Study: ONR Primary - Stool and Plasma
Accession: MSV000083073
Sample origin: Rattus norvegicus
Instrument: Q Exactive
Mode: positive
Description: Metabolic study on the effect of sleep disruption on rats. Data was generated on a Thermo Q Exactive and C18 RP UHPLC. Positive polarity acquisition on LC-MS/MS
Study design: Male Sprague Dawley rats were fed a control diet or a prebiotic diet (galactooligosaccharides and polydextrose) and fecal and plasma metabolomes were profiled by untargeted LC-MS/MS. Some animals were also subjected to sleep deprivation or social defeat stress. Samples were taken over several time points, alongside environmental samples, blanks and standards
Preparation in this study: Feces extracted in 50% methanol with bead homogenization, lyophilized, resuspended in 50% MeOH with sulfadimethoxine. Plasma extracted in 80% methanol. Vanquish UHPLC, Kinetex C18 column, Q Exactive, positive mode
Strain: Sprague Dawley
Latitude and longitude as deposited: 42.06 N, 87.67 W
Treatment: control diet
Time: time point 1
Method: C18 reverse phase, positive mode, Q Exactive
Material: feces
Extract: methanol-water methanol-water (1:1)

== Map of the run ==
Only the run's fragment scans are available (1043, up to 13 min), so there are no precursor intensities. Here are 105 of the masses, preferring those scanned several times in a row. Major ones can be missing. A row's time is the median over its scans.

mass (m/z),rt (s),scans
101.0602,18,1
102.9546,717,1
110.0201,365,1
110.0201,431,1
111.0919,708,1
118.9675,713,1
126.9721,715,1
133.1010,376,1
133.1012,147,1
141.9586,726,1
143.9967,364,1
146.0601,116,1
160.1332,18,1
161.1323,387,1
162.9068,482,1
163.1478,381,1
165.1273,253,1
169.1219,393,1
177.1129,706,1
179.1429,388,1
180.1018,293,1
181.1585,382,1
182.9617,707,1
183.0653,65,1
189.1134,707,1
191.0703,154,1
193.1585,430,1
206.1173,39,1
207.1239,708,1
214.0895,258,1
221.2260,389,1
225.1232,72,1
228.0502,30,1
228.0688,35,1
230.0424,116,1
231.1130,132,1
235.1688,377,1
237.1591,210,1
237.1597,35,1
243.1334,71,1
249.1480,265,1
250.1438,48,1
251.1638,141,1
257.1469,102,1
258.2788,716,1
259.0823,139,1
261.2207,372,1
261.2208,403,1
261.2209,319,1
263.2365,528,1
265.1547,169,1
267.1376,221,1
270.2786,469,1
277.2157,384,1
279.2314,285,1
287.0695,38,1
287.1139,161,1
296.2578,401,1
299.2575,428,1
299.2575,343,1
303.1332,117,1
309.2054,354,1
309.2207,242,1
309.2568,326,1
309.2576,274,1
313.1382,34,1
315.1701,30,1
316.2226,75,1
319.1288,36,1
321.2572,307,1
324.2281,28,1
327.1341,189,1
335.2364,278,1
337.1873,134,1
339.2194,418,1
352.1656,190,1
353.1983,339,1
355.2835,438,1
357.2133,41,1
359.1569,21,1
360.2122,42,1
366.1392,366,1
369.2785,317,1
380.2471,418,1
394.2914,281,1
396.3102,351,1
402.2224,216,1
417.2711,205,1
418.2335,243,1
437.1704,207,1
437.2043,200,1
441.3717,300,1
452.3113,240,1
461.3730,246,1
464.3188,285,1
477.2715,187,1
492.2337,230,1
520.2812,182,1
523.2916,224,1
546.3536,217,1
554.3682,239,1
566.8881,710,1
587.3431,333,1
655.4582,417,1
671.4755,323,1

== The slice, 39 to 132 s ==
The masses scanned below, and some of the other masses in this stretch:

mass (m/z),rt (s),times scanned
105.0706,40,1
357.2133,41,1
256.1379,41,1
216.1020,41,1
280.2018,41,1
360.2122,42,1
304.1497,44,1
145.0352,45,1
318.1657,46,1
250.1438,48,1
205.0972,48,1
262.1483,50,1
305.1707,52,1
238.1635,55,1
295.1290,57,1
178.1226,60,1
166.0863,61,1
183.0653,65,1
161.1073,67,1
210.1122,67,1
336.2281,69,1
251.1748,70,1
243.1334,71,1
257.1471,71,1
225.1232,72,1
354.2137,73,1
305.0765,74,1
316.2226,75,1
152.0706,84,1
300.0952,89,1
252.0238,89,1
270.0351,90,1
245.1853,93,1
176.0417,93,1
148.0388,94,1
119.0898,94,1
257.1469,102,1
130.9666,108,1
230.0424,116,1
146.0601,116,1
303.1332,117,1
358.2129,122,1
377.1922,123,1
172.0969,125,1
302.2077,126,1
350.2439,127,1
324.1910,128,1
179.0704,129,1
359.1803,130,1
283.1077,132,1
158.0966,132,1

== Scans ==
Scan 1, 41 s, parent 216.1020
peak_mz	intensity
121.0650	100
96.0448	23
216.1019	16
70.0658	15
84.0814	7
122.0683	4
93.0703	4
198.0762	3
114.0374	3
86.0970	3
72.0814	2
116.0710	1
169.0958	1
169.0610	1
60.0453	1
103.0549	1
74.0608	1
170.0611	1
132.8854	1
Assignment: Ion formula C13H14NO2+; adduct and structure open.
Peak assignments: m/z 70.0658 C4H8N+; m/z 84.0814 C5H10N+; m/z 96.0448 C5H6NO+; m/z 121.0650 C8H9O+ loss of C5H5NO; m/z 216.1019 precursor

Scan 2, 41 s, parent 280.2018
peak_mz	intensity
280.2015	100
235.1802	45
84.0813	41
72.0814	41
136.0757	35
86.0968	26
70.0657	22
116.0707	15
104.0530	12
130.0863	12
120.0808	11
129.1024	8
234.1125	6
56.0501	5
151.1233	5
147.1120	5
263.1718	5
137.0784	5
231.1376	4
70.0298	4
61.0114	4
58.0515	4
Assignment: Ion C15H26N3O2+; neutral C15H25N3O2, RDBE 5; structure open.
Peak assignments: m/z 56.0501 C3H6N+; m/z 70.0298 C3H4NO+; m/z 70.0657 C4H8N+; m/z 72.0814 C4H10N+; m/z 84.0813 C5H10N+; m/z 86.0968 C5H12N+; m/z 116.0707 C5H10NO2+; m/z 120.0808 C8H10N+; m/z 129.1024 C6H13N2O+; m/z 130.0863 C6H12NO2+; m/z 136.0757 C8H10NO+; m/z 151.1233 C9H15N2+; m/z 235.1802 C14H23N2O+ loss of CH3NO; m/z 280.2015 precursor

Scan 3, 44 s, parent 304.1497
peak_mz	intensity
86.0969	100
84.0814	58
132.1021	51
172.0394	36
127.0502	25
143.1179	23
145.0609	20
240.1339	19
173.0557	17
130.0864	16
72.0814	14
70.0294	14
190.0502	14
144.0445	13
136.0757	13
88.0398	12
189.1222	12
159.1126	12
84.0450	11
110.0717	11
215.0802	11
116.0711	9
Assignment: C12H22N3O6+; most likely C12H21N3O6 as [M+H]+. No structure assigned.
Peak assignments: m/z 70.0294 C3H4NO+; m/z 72.0814 C4H10N+; m/z 84.0450 C4H6NO+; m/z 84.0814 C5H10N+; m/z 86.0969 C5H12N+; m/z 88.0398 C3H6NO2+; m/z 110.0717 C5H8N3+; m/z 116.0711 C5H10NO2+; m/z 127.0502 C5H7N2O2+; m/z 130.0864 C6H12NO2+; m/z 132.1021 C6H14NO2+; m/z 136.0757 C8H10NO+; m/z 143.1179 C7H15N2O+; m/z 144.0445 C9H6NO+; m/z 145.0609 C5H9N2O3+; m/z 159.1126 C7H15N2O2+; m/z 172.0394 C10H6NO2+; m/z 173.0557 C6H9N2O4+; m/z 190.0502 C10H8NO3+; m/z 240.1339 C11H18N3O3+ loss of CH2O2 + H2O

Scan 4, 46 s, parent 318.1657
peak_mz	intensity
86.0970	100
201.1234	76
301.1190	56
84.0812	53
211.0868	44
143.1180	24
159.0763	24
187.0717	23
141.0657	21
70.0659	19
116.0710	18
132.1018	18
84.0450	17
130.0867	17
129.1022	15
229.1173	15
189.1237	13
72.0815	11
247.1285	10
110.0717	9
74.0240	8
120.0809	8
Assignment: C13H24N3O6+; most likely C13H23N3O6 as [M+H]+. No structure assigned.
Peak assignments: m/z 70.0659 C4H8N+; m/z 72.0815 C4H10N+; m/z 74.0240 C2H4NO2+; m/z 84.0450 C4H6NO+; m/z 84.0812 C5H10N+; m/z 86.0970 C5H12N+; m/z 110.0717 C5H8N3+; m/z 116.0710 C5H10NO2+; m/z 120.0809 C8H10N+; m/z 129.1022 C6H13N2O+; m/z 130.0867 C6H12NO2+; m/z 132.1018 C6H14NO2+; m/z 141.0657 C6H9N2O2+; m/z 143.1180 C7H15N2O+; m/z 159.0763 C6H11N2O3+; m/z 187.0717 C7H11N2O4+; m/z 189.1237 C8H17N2O3+; m/z 201.1234 C9H17N2O3+; m/z 247.1285 C10H19N2O5+ loss of C3H5NO

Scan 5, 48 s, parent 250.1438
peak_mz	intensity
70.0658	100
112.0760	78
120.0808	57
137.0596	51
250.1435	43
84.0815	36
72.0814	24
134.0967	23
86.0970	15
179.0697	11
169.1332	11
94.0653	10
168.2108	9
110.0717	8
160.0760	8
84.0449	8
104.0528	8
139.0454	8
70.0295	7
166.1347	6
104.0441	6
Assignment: Ion formula C14H20NO3+; adduct and structure open.
Peak assignments: m/z 70.0295 C3H4NO+; m/z 70.0658 C4H8N+; m/z 72.0814 C4H10N+; m/z 84.0449 C4H6NO+; m/z 84.0815 C5H10N+; m/z 86.0970 C5H12N+; m/z 94.0653 C6H8N+; m/z 112.0760 C6H10NO+; m/z 120.0808 C8H10N+; m/z 134.0967 C9H12N+; m/z 137.0596 C8H9O2+; m/z 160.0760 C10H10NO+ loss of C4H10O2; m/z 179.0697 C10H11O3+ loss of C4H9N; m/z 250.1435 precursor

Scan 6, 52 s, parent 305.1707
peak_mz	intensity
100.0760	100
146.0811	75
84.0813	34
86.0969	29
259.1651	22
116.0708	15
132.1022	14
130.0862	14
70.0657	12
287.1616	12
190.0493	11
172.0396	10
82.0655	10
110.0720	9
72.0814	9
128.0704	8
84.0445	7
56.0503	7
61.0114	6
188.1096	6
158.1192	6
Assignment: C13H25N2O6+; most likely C13H24N2O6 as [M+H]+. No structure assigned. Class: Carboxylic acids and derivatives.
Structure candidates for C13H24N2O6 [M+H]+, most likely first: CCC(C)C(NC(=O)C(NC(C)C(=O)O)C(C)O)C(=O)O (in silico) 5%; CCC(C)C(NC(=O)C(C)NC(C(=O)O)C(C)O)C(=O)O (in silico) 5%; none of these 90%
Peak assignments: m/z 56.0503 C3H6N+; m/z 70.0657 C4H8N+; m/z 72.0814 C4H10N+; m/z 82.0655 C5H8N+; m/z 84.0445 C4H6NO+; m/z 84.0813 C5H10N+; m/z 86.0969 C5H12N+; m/z 100.0760 C5H10NO+; m/z 116.0708 C5H10NO2+; m/z 128.0704 C6H10NO2+; m/z 130.0862 C6H12NO2+; m/z 132.1022 C6H14NO2+; m/z 146.0811 C6H12NO3+; m/z 259.1651 C12H23N2O4+ loss of CH2O2; m/z 287.1616 C13H23N2O5+ loss of H2O

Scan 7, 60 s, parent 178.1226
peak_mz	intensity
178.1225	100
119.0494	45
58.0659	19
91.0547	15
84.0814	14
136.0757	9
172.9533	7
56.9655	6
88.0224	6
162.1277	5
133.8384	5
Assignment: Ion formula C11H16NO+; adduct and structure open.
Structure candidates for C11H16NO [M]+, most likely first: (2-formylphenyl)methyl-trimethylazanium, C[N+](C)(C)Cc1ccccc1C=O 38%; (3-formylphenyl)methyl-trimethylazanium, C[N+](C)(C)Cc1cccc(C=O)c1 18%; trimethyl(phenacyl)azanium, C[N+](C)(C)CC(=O)c1ccccc1 8%; (4-formylphenyl)methyl-trimethylazanium, C[N+](C)(C)Cc1ccc(C=O)cc1 5%; none of these 31%
Peak assignments: m/z 58.0659 C3H8N+; m/z 84.0814 C5H10N+ loss of C6H6O; m/z 91.0547 C7H7+ loss of C4H9NO; m/z 119.0494 C8H7O+ loss of C3H9N; m/z 136.0757 C8H10NO+ loss of C3H6; m/z 178.1225 precursor

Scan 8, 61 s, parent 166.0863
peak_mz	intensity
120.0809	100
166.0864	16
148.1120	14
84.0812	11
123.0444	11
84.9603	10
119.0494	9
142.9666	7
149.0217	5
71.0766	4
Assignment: C9H12NO2+; most likely C9H11NO2 as [M+H]+. No structure assigned.
Structure candidates for C9H11NO2 [M+H]+, most likely first: Phenylalanine, NC(Cc1ccccc1)C(=O)O 16%; none of these 84%
Peak assignments: m/z 84.0812 C5H10N+ loss of C4H2O2; m/z 119.0494 C8H7O+ loss of CH5NO; m/z 120.0809 C8H10N+ loss of CH2O2; m/z 123.0444 C7H7O2+ loss of C2H5N; m/z 166.0864 precursor

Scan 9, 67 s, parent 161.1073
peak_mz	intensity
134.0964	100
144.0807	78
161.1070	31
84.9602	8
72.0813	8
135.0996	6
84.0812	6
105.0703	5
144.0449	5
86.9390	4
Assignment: C10H13N2+; most likely C10H12N2 as [M+H]+. No structure assigned.
Peak assignments: m/z 72.0813 C4H10N+ loss of C6H3N; m/z 84.0812 C5H10N+ loss of C5H3N; m/z 105.0703 C8H9+ loss of C2H4N2; m/z 134.0964 C9H12N+ loss of HCN; m/z 144.0807 C10H10N+ loss of NH3; m/z 161.1070 precursor

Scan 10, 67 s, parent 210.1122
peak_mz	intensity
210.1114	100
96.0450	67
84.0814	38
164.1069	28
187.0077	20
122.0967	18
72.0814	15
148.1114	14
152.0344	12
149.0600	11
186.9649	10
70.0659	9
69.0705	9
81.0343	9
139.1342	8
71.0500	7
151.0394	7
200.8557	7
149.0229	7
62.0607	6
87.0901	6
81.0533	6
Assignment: Ion formula C11H16NO3+; adduct and structure open. Class: Carboxylic acids and derivatives.
Structure candidates for C11H15NO3 [M+H]+, most likely first: 1-(furan-2-ylmethylamino)cyclopentane-1-carboxylic acid, O=C(O)C1(NCc2ccco2)CCCC1 12%; CCC(C)C(C(=O)O)n1ccccc1=O (in silico) 10%; 2-(2-formylpyrrol-1-yl)-3-methylpentanoic acid, CCC(C)C(C(=O)O)n1cccc1C=O 3%; none of these 75%
Peak assignments: m/z 62.0607 C2H8NO+; m/z 69.0705 C5H9+; m/z 70.0659 C4H8N+; m/z 71.0500 C4H7O+; m/z 72.0814 C4H10N+; m/z 81.0343 C5H5O+; m/z 84.0814 C5H10N+; m/z 96.0450 C5H6NO+; m/z 122.0967 C8H12N+ loss of C3H4O3; m/z 148.1114 C10H14N+ loss of CH2O3; m/z 149.0600 C9H9O2+ loss of C2H7NO; m/z 151.0394 C8H7O3+ loss of C3H9N; m/z 152.0344 C7H6NO3+ loss of C4H10; m/z 164.1069 C10H14NO+ loss of CH2O2; m/z 210.1114 precursor

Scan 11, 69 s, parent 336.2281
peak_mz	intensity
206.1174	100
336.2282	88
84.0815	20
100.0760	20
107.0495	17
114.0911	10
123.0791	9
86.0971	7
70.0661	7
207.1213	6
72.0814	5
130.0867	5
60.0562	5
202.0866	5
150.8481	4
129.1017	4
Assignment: C18H30N3O3+; most likely C18H29N3O3 as [M+H]+. No structure assigned. Class: Phenols.
Structure candidates for C18H29N3O3 [M+H]+, most likely first: CC(=O)NCCCCNCCCNC(=O)CCc1ccc(O)cc1 (in silico) 20%; CC(=O)NCCCNCCCCNC(=O)CCc1ccc(O)cc1 (in silico) 3%; none of these 77%
Peak assignments: m/z 70.0661 C4H8N+; m/z 72.0814 C4H10N+; m/z 84.0815 C5H10N+; m/z 86.0971 C5H12N+; m/z 100.0760 C5H10NO+; m/z 107.0495 C7H7O+; m/z 114.0911 C6H12NO+; m/z 129.1017 C6H13N2O+; m/z 130.0867 C6H12NO2+; m/z 206.1174 C12H16NO2+; m/z 336.2282 precursor

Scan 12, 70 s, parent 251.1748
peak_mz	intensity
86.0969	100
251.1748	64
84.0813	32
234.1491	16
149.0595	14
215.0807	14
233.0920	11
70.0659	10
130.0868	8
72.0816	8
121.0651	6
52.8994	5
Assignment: C14H23N2O2+; most likely C14H22N2O2 as [M+H]+. No structure assigned.
Structure candidates for C14H22N2O2 [M+H]+, most likely first: NCCCCCNC(=O)CCc1ccccc1O (in silico) 14%; NCCCCCNC(=O)CCc1ccc(O)cc1 (in silico) 7%; none of these 79%
Peak assignments: m/z 70.0659 C4H8N+; m/z 72.0816 C4H10N+; m/z 84.0813 C5H10N+; m/z 86.0969 C5H12N+; m/z 121.0651 C8H9O+; m/z 130.0868 C6H12NO2+; m/z 149.0595 C9H9O2+; m/z 234.1491 C14H20NO2+ loss of NH3; m/z 251.1748 precursor

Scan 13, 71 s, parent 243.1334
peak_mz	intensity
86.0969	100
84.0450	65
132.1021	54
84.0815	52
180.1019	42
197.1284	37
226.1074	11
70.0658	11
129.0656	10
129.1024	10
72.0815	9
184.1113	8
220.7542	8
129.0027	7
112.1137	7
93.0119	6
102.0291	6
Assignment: Ion formula C11H19N2O4+; adduct and structure open. Class: Carboxylic acids and derivatives.
Peak assignments: m/z 70.0658 C4H8N+; m/z 72.0815 C4H10N+; m/z 84.0450 C4H6NO+; m/z 84.0815 C5H10N+; m/z 86.0969 C5H12N+; m/z 129.0656 C5H9N2O2+; m/z 129.1024 C6H13N2O+; m/z 132.1021 C6H14NO2+; m/z 180.1019 C10H14NO2+ loss of CH5NO2; m/z 197.1284 C10H17N2O2+ loss of CH2O2; m/z 226.1074 C11H16NO4+ loss of NH3

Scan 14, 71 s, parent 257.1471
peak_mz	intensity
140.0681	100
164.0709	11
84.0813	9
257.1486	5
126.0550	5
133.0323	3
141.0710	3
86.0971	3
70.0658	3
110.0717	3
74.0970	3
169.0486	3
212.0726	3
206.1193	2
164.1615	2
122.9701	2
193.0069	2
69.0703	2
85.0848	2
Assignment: Ion formula C10H22N2NaO4+; adduct and structure open.
Peak assignments: m/z 84.0813 C5H10N+; m/z 126.0550 C6H8NO2+; m/z 140.0681 C5H11NNaO2+; m/z 257.1486 precursor

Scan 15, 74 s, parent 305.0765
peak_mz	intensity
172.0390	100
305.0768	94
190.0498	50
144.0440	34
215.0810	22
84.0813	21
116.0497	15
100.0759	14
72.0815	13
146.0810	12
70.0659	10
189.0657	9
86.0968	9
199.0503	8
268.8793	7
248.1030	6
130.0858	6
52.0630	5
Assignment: C14H13N2O6+; most likely C14H12N2O6 as [M+H]+. No structure assigned. Class: Carboxylic acids and derivatives.
Structure candidates for C14H12N2O6 [M+H]+, most likely first: 2-(2-oxo-1,2-dihydroquinoline-4-carboxamido)succinic acid, O=C(O)CC(NC(=O)c1cc(O)nc2ccccc12)C(=O)O 29%; none of these 71%
Peak assignments: m/z 70.0659 C4H8N+; m/z 116.0497 C8H6N+; m/z 144.0440 C9H6NO+; m/z 172.0390 C10H6NO2+; m/z 189.0657 C10H9N2O2+; m/z 190.0498 C10H8NO3+; m/z 199.0503 C11H7N2O2+; m/z 215.0810 C12H11N2O2+ loss of C2H2O4; m/z 305.0768 precursor

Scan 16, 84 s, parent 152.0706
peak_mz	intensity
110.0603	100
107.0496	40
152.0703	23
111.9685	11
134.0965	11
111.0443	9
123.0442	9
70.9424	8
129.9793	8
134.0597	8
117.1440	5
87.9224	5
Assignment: Ion formula C8H10NO2+; adduct and structure open.
Peak assignments: m/z 107.0496 C7H7O+ loss of CH3NO; m/z 110.0603 C6H8NO+ loss of C2H2O; m/z 111.0443 C6H7O2+ loss of C2H3N; m/z 123.0442 C7H7O2+ loss of CH3N; m/z 134.0597 C8H8NO+ loss of H2O; m/z 152.0703 precursor

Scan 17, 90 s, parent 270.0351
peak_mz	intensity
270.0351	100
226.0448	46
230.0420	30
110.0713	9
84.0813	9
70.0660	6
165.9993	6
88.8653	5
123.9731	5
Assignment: Formula: undetermined. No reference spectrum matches.

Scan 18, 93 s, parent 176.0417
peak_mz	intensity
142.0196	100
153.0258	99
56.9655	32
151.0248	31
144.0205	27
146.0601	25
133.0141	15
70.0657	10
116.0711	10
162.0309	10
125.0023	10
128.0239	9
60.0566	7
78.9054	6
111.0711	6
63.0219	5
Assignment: Formula: undetermined. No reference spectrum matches.

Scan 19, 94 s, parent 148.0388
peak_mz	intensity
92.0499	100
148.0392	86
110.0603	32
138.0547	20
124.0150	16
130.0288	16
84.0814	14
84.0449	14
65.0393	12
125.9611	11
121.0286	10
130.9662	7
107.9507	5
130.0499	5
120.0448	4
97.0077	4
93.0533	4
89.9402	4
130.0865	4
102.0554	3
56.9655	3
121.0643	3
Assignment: Ion formula C8H6NO2+; adduct and structure open.
Structure candidates for C8H7NO3 [M+H-H2O]+, most likely first: Formylanthranilic acid, O=CNc1ccccc1C(=O)O 24%; Isatinic acid, Nc1ccccc1C(=O)C(=O)O 3%; none of these 73%
Peak assignments: m/z 65.0393 C5H5+ loss of C3HNO2; m/z 92.0499 C6H6N+ loss of C2O2; m/z 120.0448 C7H6NO+ loss of CO; m/z 121.0286 C7H5O2+ loss of HCN; m/z 148.0392 precursor

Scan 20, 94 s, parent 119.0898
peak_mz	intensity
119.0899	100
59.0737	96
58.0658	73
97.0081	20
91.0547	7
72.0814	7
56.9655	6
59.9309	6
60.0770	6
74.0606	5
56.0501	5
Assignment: Formula: undetermined. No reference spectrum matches.

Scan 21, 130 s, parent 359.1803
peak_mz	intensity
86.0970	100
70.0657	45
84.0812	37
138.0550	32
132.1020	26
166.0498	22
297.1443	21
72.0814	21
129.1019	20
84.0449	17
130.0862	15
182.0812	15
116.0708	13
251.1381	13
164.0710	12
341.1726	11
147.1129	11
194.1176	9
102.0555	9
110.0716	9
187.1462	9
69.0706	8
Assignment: Ion formula probably C16H27N2O7+. This ion alone may not settle the call.
Peak assignments: m/z 69.0706 C5H9+; m/z 70.0657 C4H8N+; m/z 72.0814 C4H10N+; m/z 84.0449 C4H6NO+; m/z 84.0812 C5H10N+; m/z 86.0970 C5H12N+; m/z 102.0555 C4H8NO2+; m/z 116.0708 C5H10NO2+; m/z 129.1019 C6H13N2O+; m/z 130.0862 C6H12NO2+; m/z 132.1020 C6H14NO2+; m/z 138.0550 C7H8NO2+; m/z 147.1129 C6H15N2O2+; m/z 164.0710 C9H10NO2+; m/z 166.0498 C8H8NO3+; m/z 182.0812 C9H12NO3+; m/z 194.1176 C11H16NO2+; m/z 297.1443 C14H21N2O5+ loss of C2H6O2

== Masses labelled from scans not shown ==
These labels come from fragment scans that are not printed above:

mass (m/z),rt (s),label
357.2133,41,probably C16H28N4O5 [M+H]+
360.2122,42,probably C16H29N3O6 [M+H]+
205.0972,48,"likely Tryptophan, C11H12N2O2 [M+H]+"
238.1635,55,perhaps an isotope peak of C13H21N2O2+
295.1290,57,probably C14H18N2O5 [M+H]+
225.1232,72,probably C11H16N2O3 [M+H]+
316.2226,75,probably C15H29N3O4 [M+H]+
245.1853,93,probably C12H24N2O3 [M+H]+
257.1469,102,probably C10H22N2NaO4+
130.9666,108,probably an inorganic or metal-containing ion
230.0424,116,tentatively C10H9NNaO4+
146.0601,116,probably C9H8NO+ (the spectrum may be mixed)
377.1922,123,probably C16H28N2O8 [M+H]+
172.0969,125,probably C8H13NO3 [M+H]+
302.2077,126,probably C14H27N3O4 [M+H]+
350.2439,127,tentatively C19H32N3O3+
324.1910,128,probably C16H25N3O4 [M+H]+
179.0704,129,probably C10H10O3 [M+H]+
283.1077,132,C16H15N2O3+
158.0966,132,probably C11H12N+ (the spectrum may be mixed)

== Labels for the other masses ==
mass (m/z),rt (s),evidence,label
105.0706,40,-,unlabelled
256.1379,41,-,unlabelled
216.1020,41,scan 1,C13H14NO2+
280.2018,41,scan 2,C15H26N3O2+
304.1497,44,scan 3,probably C12H21N3O6 [M+H]+
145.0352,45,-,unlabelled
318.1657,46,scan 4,probably C13H23N3O6 [M+H]+
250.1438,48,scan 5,C14H20NO3+
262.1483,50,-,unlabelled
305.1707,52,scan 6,probably C13H24N2O6 [M+H]+
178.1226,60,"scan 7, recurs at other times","C11H16NO+ (perhaps background, or a peak's tail)"
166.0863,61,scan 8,probably C9H11NO2 [M+H]+
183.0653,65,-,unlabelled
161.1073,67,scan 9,probably C10H12N2 [M+H]+
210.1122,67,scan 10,C11H16NO3+
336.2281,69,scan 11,probably C18H29N3O3 [M+H]+
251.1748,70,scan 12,probably C14H22N2O2 [M+H]+
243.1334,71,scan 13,C11H19N2O4+
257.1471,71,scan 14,C10H22N2NaO4+
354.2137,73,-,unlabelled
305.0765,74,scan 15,probably C14H12N2O6 [M+H]+
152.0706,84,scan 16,C8H10NO2+
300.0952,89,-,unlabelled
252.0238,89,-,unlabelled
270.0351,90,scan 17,unlabelled
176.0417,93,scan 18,unlabelled
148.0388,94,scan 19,C8H6NO2+
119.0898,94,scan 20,unlabelled
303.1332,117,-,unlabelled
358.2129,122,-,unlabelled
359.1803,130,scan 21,tentatively C16H27N2O7+